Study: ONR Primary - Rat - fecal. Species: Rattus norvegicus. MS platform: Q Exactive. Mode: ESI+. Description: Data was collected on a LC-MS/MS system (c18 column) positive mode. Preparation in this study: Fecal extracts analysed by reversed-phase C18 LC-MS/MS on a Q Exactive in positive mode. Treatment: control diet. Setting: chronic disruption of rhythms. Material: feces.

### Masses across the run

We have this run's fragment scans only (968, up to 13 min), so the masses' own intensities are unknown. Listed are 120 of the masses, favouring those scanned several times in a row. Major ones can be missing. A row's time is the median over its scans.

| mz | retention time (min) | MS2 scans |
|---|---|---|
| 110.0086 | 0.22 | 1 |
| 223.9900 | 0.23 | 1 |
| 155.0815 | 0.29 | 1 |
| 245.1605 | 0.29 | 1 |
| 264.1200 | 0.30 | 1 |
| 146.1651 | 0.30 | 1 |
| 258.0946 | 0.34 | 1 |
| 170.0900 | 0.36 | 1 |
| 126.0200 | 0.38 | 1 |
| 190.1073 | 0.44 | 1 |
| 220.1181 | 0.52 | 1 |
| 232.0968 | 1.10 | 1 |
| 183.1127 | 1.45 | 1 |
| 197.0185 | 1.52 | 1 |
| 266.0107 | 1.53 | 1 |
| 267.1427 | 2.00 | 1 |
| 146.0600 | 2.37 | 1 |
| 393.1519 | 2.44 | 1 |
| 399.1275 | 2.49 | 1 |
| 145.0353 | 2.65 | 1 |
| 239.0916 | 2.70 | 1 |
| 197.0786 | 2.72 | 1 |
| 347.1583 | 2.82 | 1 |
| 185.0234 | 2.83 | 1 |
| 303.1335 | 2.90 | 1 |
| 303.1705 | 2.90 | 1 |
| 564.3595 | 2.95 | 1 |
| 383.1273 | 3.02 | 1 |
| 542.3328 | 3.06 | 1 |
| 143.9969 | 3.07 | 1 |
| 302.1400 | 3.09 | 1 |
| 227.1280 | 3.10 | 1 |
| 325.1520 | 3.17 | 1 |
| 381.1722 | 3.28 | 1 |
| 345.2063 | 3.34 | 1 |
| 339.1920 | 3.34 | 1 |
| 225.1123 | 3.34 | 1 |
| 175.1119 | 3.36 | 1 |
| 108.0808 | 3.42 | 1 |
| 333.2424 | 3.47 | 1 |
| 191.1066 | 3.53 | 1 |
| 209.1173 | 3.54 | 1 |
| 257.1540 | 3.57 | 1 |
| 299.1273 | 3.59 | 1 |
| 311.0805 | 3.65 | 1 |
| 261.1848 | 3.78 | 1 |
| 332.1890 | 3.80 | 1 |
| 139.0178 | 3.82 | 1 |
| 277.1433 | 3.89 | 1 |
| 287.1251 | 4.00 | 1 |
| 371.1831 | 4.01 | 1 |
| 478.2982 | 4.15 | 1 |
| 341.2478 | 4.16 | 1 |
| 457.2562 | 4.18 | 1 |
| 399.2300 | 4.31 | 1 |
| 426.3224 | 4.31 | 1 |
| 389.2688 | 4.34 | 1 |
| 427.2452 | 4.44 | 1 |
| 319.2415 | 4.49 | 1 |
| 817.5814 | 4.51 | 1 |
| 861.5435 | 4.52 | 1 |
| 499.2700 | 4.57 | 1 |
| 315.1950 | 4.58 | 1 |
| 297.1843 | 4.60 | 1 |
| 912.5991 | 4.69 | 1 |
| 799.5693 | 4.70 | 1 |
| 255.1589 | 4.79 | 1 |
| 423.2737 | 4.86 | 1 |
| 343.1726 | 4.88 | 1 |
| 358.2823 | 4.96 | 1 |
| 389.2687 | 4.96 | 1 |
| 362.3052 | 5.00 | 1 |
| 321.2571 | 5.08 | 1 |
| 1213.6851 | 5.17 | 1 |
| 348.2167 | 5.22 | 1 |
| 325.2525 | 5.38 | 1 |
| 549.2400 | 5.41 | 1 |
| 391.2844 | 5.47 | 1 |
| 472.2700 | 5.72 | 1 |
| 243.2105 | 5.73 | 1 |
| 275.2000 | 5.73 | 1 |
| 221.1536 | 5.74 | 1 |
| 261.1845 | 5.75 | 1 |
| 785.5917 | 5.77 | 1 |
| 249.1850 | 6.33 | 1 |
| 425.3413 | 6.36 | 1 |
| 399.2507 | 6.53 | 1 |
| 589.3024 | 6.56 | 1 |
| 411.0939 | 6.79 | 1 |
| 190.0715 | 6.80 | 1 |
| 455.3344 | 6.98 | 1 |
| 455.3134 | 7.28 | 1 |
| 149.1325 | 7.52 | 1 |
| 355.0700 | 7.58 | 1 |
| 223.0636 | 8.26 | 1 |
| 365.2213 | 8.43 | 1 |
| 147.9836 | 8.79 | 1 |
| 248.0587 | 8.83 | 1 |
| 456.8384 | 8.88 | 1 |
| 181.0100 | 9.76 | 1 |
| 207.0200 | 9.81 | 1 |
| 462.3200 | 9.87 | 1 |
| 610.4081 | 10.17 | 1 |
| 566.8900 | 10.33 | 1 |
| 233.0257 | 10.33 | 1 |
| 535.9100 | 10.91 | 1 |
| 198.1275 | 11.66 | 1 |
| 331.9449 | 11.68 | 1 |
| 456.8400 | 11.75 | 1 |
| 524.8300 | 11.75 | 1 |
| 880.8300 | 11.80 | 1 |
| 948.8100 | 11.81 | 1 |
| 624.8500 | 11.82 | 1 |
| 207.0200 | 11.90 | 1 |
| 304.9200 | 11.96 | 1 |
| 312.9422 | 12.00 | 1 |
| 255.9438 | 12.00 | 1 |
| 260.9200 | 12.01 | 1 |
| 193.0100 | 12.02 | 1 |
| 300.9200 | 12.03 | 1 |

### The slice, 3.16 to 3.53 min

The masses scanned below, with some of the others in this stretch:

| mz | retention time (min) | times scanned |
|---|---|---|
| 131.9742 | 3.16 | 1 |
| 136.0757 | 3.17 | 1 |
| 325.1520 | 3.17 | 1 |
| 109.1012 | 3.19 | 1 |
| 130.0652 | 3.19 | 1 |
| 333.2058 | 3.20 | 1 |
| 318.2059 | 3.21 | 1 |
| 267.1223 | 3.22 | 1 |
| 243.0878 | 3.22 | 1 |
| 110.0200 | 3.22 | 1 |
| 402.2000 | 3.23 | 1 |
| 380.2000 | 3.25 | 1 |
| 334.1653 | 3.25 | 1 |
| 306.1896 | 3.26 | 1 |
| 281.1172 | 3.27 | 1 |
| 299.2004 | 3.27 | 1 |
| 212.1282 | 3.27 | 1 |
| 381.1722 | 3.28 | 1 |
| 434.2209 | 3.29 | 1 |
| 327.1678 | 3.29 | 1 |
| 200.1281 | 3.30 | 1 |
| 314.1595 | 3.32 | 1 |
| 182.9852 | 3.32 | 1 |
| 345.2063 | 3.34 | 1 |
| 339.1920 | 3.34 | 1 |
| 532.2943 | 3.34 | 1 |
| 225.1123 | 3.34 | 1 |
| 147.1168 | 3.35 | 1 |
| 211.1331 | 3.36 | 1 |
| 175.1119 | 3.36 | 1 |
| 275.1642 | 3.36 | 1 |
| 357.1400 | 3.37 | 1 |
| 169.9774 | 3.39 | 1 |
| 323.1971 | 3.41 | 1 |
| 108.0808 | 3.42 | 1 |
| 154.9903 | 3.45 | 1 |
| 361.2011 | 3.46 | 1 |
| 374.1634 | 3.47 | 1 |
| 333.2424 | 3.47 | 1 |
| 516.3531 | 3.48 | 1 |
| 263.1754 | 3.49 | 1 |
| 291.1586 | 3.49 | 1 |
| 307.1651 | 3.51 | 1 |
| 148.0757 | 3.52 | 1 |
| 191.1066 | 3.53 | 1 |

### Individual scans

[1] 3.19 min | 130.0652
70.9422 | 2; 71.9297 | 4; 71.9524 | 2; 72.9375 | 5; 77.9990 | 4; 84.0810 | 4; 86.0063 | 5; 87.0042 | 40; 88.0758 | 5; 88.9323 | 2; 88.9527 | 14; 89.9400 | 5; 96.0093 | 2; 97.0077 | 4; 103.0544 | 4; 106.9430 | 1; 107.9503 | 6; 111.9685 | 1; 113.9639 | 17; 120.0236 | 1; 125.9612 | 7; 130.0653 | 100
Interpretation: Ion formula probably C9H8N+. This ion alone may not settle the call.

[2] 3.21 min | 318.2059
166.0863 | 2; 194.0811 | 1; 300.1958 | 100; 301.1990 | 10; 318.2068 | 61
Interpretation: Mass differences fit H2O to 300.1958. Composition C19H28NO3+; not identified further. This scan alone may not settle the call.

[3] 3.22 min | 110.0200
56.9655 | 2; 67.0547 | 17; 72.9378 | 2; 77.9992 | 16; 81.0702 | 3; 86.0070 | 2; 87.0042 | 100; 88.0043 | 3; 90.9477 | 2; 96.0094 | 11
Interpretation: Reads as inorganic or metal-containing ion. This scan alone may not settle the call.

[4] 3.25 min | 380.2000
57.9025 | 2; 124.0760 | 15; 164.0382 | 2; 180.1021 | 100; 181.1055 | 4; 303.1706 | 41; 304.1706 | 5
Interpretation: By mass alone: 124.0760 C7H10NO+. Candidate ion formulas, none certain: C19H30N3O3S+ 0.52. If right, neutral C19H29N3O3S, [M+H]+. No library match.

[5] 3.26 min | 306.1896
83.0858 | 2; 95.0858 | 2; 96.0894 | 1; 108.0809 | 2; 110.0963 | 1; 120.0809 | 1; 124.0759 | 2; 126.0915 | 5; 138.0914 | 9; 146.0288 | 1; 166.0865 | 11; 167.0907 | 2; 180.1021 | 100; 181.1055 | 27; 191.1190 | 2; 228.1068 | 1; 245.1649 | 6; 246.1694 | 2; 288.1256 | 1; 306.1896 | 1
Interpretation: Ion formula probably C17H25N2O3+. What was isolated is the M+1 isotope of that ion.

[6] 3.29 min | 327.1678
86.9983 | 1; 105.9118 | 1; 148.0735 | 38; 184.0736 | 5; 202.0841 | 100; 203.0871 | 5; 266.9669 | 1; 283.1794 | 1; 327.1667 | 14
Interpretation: Ion formula probably C17H24N2NaO3+.

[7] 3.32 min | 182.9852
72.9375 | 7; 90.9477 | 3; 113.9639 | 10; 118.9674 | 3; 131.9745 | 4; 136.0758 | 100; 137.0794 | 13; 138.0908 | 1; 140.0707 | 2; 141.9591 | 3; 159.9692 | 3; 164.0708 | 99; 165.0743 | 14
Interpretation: Reads as iron adduct ion (FeC5H7N2O2+). This scan alone may not settle the call.

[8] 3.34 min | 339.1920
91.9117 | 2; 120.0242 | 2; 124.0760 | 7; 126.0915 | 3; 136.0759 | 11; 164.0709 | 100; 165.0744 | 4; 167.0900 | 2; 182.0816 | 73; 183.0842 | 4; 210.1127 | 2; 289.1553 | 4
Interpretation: Ion formula probably C20H28NaO3+. This ion alone may not settle the call. Much of the strong signal is not assigned to this ion.

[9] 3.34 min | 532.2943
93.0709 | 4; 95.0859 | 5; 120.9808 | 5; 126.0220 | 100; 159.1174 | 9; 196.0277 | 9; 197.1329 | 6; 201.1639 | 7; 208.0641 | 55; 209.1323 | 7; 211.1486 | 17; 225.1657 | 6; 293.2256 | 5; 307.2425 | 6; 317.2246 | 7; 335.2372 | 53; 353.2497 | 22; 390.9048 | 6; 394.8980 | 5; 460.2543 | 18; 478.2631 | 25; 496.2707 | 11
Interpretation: Likely formula C26H45NO8S ([M+H]+, ion C26H46NO8S+). Likely class: Steroids and steroid derivatives.
Possible structures for C26H45NO8S [M+H]+ (probability): CC(CCC(=O)NCCS(=O)(=O)O)C1C(O)CC2C3C(O)C(O)C4CC(O)CCC4(C)C3CCC21C (in silico) (0.09); CC(CCC(=O)NCCS(=O)(=O)O)C1CCC2C3C(O)CC4C(O)C(O)CCC4(C)C3CC(O)C12C (0.07); CC(CCC(=O)NCCS(=O)(=O)O)C1CCC2(O)C3C(O)CC4CC(O)CC(O)C4(C)C3CCC12C (0.07); other (0.77)

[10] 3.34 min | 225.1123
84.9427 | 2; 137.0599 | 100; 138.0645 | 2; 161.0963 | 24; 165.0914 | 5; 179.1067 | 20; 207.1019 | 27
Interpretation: Likely formula C12H16O4 ([M+H]+, ion C12H17O4+).

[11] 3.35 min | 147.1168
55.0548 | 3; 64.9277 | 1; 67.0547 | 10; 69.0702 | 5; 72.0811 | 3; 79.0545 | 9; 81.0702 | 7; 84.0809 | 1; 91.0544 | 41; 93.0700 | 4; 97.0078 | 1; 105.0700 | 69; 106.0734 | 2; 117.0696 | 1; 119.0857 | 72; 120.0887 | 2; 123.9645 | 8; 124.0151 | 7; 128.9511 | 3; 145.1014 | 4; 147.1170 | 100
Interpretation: Composition C11H15+; not identified further.

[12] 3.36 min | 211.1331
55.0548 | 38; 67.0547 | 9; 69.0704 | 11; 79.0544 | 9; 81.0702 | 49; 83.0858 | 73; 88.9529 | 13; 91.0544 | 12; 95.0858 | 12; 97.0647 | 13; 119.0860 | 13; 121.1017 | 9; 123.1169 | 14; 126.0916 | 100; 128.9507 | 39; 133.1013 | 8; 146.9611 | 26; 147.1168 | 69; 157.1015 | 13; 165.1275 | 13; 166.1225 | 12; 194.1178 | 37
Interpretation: Mass differences fit CH2O2 to 165.1275, 3 H2O to 157.1015, CH2O2 + H2O to 147.1168. Composition C12H19O3+; not identified further.

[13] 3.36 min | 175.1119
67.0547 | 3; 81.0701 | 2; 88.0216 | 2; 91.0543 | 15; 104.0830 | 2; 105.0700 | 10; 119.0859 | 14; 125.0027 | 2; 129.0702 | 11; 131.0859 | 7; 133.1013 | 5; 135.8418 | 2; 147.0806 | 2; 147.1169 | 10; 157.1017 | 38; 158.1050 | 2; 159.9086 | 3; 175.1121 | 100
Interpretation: Composition C12H15O+; not identified further.

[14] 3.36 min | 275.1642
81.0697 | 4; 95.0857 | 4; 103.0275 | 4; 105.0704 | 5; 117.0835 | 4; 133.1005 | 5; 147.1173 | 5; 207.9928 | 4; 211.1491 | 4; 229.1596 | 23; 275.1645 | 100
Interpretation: Composition C17H23O3+; not identified further.

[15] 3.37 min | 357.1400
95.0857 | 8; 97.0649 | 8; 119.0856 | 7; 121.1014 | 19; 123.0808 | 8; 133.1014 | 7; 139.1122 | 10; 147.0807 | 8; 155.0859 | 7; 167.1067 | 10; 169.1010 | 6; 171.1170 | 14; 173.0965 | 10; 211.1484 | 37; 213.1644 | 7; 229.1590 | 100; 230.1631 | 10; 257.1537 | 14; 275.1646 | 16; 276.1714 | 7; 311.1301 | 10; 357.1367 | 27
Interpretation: By mass alone: 139.1122 C9H15O+, 123.0808 C8H11O+, 121.1014 C9H13+, 97.0649 C6H9O+, 95.0857 C7H11+. Formula: undetermined. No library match.

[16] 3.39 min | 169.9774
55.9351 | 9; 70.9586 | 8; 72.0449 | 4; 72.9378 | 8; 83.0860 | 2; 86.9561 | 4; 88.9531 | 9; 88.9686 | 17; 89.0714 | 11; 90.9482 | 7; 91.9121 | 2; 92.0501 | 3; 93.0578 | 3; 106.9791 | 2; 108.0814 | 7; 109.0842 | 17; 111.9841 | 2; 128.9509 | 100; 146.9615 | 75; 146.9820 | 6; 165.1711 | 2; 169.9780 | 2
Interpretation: Reads as inorganic or metal-containing ion.

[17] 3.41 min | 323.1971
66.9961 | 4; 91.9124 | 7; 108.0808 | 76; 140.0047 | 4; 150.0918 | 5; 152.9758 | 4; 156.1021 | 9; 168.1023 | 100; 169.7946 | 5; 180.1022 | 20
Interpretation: Ion formula probably C17H27N2O4+. This ion alone may not settle the call.

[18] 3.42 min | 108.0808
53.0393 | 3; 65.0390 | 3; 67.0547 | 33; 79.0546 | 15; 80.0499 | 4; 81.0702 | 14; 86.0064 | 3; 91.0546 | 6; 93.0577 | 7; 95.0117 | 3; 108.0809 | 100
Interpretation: Composition C7H10N+; not identified further.

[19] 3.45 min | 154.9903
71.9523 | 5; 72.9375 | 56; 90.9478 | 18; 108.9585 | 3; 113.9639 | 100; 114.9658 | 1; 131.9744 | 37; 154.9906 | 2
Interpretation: Reads as inorganic or metal-containing ion.

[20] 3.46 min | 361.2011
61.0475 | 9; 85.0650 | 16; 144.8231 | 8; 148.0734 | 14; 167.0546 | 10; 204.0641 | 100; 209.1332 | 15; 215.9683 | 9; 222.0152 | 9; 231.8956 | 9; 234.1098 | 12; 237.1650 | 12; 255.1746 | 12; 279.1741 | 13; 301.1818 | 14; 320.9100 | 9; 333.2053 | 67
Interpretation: Mass differences fit CO to 333.2053. Ion formula probably C21H29O5+.

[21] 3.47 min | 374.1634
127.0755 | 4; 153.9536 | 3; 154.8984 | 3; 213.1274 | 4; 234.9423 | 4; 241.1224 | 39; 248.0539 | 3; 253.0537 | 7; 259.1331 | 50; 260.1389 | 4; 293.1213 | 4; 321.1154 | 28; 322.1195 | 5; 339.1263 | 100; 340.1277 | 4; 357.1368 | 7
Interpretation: Likely formula C17H24O6S ([M+NH4]+, ion C17H28NO6S+).

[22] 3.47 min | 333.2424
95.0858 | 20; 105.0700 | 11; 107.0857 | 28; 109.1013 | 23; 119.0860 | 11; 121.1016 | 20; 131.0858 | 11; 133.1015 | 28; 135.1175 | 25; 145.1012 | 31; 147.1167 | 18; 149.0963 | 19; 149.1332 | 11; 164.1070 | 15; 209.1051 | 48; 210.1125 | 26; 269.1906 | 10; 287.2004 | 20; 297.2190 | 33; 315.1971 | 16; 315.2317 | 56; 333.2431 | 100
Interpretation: Composition C21H33O3+; not identified further.
Possible structures (probability): Alfaxalone, CC(=O)C1CCC2C3CCC4CC(O)CCC4(C)C3C(=O)CC12C as [M+H]+ (0.48); Tetrahydrocorticosterone, CC12CC(O)C3C(CCC4CC(O)CCC43C)C1CCC2C(=O)CO as [M+H-H2O]+ (0.12); Pregnanetriolone, CC(O)C1(O)CCC2C3CCC4CC(O)CCC4(C)C3C(=O)CC21C as [M+H-H2O]+ (0.07); 5beta-dihydrodeoxycorticosterone, CC12CCC(=O)CC1CCC1C2CCC2(C)C(C(=O)CO)CCC12 as [M+H]+ (0.07); CCC1C(=O)CC2C3CCC4C(O)C(O)C(O)CC4(C)C3CCC12C as [M+H-H2O]+ (0.04); other (0.22)

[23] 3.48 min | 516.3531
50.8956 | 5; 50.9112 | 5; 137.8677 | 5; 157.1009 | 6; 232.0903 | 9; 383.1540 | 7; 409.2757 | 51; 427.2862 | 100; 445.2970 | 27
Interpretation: Likely formula C27H46O8 ([M+NH4]+, ion C27H50NO8+). Likely class: Steroids and steroid derivatives.

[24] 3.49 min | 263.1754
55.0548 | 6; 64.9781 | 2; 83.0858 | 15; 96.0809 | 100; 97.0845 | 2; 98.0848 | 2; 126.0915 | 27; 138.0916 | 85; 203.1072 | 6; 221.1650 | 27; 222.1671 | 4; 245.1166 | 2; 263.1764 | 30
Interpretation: Mass differences fit C2H2O to 221.1650. Ion formula probably C15H23N2O2+.

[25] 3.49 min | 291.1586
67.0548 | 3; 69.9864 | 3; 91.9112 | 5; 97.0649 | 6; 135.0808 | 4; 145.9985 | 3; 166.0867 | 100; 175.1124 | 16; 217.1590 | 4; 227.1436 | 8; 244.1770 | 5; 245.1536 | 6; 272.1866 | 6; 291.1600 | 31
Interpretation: Ion formula probably C17H23O4+. This scan alone may not settle the call. Much of the strong signal is not assigned to this ion.

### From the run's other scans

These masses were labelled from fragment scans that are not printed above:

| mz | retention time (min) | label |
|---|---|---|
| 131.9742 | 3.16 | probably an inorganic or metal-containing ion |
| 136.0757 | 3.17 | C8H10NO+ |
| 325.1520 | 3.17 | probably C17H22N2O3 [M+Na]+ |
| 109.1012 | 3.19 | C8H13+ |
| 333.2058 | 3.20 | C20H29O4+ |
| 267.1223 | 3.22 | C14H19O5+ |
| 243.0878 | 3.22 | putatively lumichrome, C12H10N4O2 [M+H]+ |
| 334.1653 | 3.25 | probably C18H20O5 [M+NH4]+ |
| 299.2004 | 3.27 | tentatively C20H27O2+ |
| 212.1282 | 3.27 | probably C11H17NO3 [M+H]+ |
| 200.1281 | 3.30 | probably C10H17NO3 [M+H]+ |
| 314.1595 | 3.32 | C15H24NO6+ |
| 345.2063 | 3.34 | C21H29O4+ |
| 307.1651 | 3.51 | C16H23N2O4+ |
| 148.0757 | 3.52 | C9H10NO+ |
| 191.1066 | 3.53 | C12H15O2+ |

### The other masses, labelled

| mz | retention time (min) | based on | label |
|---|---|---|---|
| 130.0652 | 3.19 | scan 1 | tentatively C9H8N+ |
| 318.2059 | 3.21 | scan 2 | probably C19H28NO3+ |
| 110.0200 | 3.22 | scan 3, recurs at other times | probably an inorganic or metal-containing ion (perhaps background, or a peak's tail) |
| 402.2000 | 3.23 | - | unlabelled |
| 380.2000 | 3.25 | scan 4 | unlabelled |
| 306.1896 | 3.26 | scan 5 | perhaps an isotope peak of C17H25N2O3+ |
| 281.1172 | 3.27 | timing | probably [M+H-2H2O]+ of the molecule that gives 334.1653 (C18H20O5) |
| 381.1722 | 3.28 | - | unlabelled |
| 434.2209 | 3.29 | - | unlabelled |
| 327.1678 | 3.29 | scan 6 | tentatively C17H24N2NaO3+ |
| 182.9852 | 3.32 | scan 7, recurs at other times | probably an iron adduct ion (perhaps background, or a peak's tail) |
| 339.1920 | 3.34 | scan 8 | tentatively C20H28NaO3+ (the spectrum may be mixed) |
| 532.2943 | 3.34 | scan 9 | probably C26H45NO8S [M+H]+ |
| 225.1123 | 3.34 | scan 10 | probably C12H16O4 [M+H]+ |
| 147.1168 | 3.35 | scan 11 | C11H15+ |
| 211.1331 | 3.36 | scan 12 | C12H19O3+ |
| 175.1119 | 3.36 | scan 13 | C12H15O+ |
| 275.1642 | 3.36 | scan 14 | C17H23O3+ |
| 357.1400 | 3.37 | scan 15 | unlabelled |
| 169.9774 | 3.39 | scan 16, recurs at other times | probably an inorganic or metal-containing ion (perhaps background, or a peak's tail) |
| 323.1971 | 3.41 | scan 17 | tentatively C17H27N2O4+ |
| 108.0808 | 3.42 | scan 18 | C7H10N+ |
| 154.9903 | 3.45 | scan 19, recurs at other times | probably an inorganic or metal-containing ion (perhaps background, or a peak's tail) |
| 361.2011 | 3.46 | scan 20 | tentatively C21H29O5+ |
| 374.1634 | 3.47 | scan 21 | probably C17H24O6S [M+NH4]+ |
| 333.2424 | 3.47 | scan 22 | C21H33O3+ |
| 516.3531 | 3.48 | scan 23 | probably C27H46O8 [M+NH4]+ |
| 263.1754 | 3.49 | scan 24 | tentatively C15H23N2O2+ |
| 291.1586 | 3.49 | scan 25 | tentatively C17H23O4+ (the spectrum may be mixed) |

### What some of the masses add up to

- At 3.25 min, 2 masses probably come from one molecule, C18H20O5: 334.1653 [M+NH4]+ and 281.1172 [M+H-2H2O]+.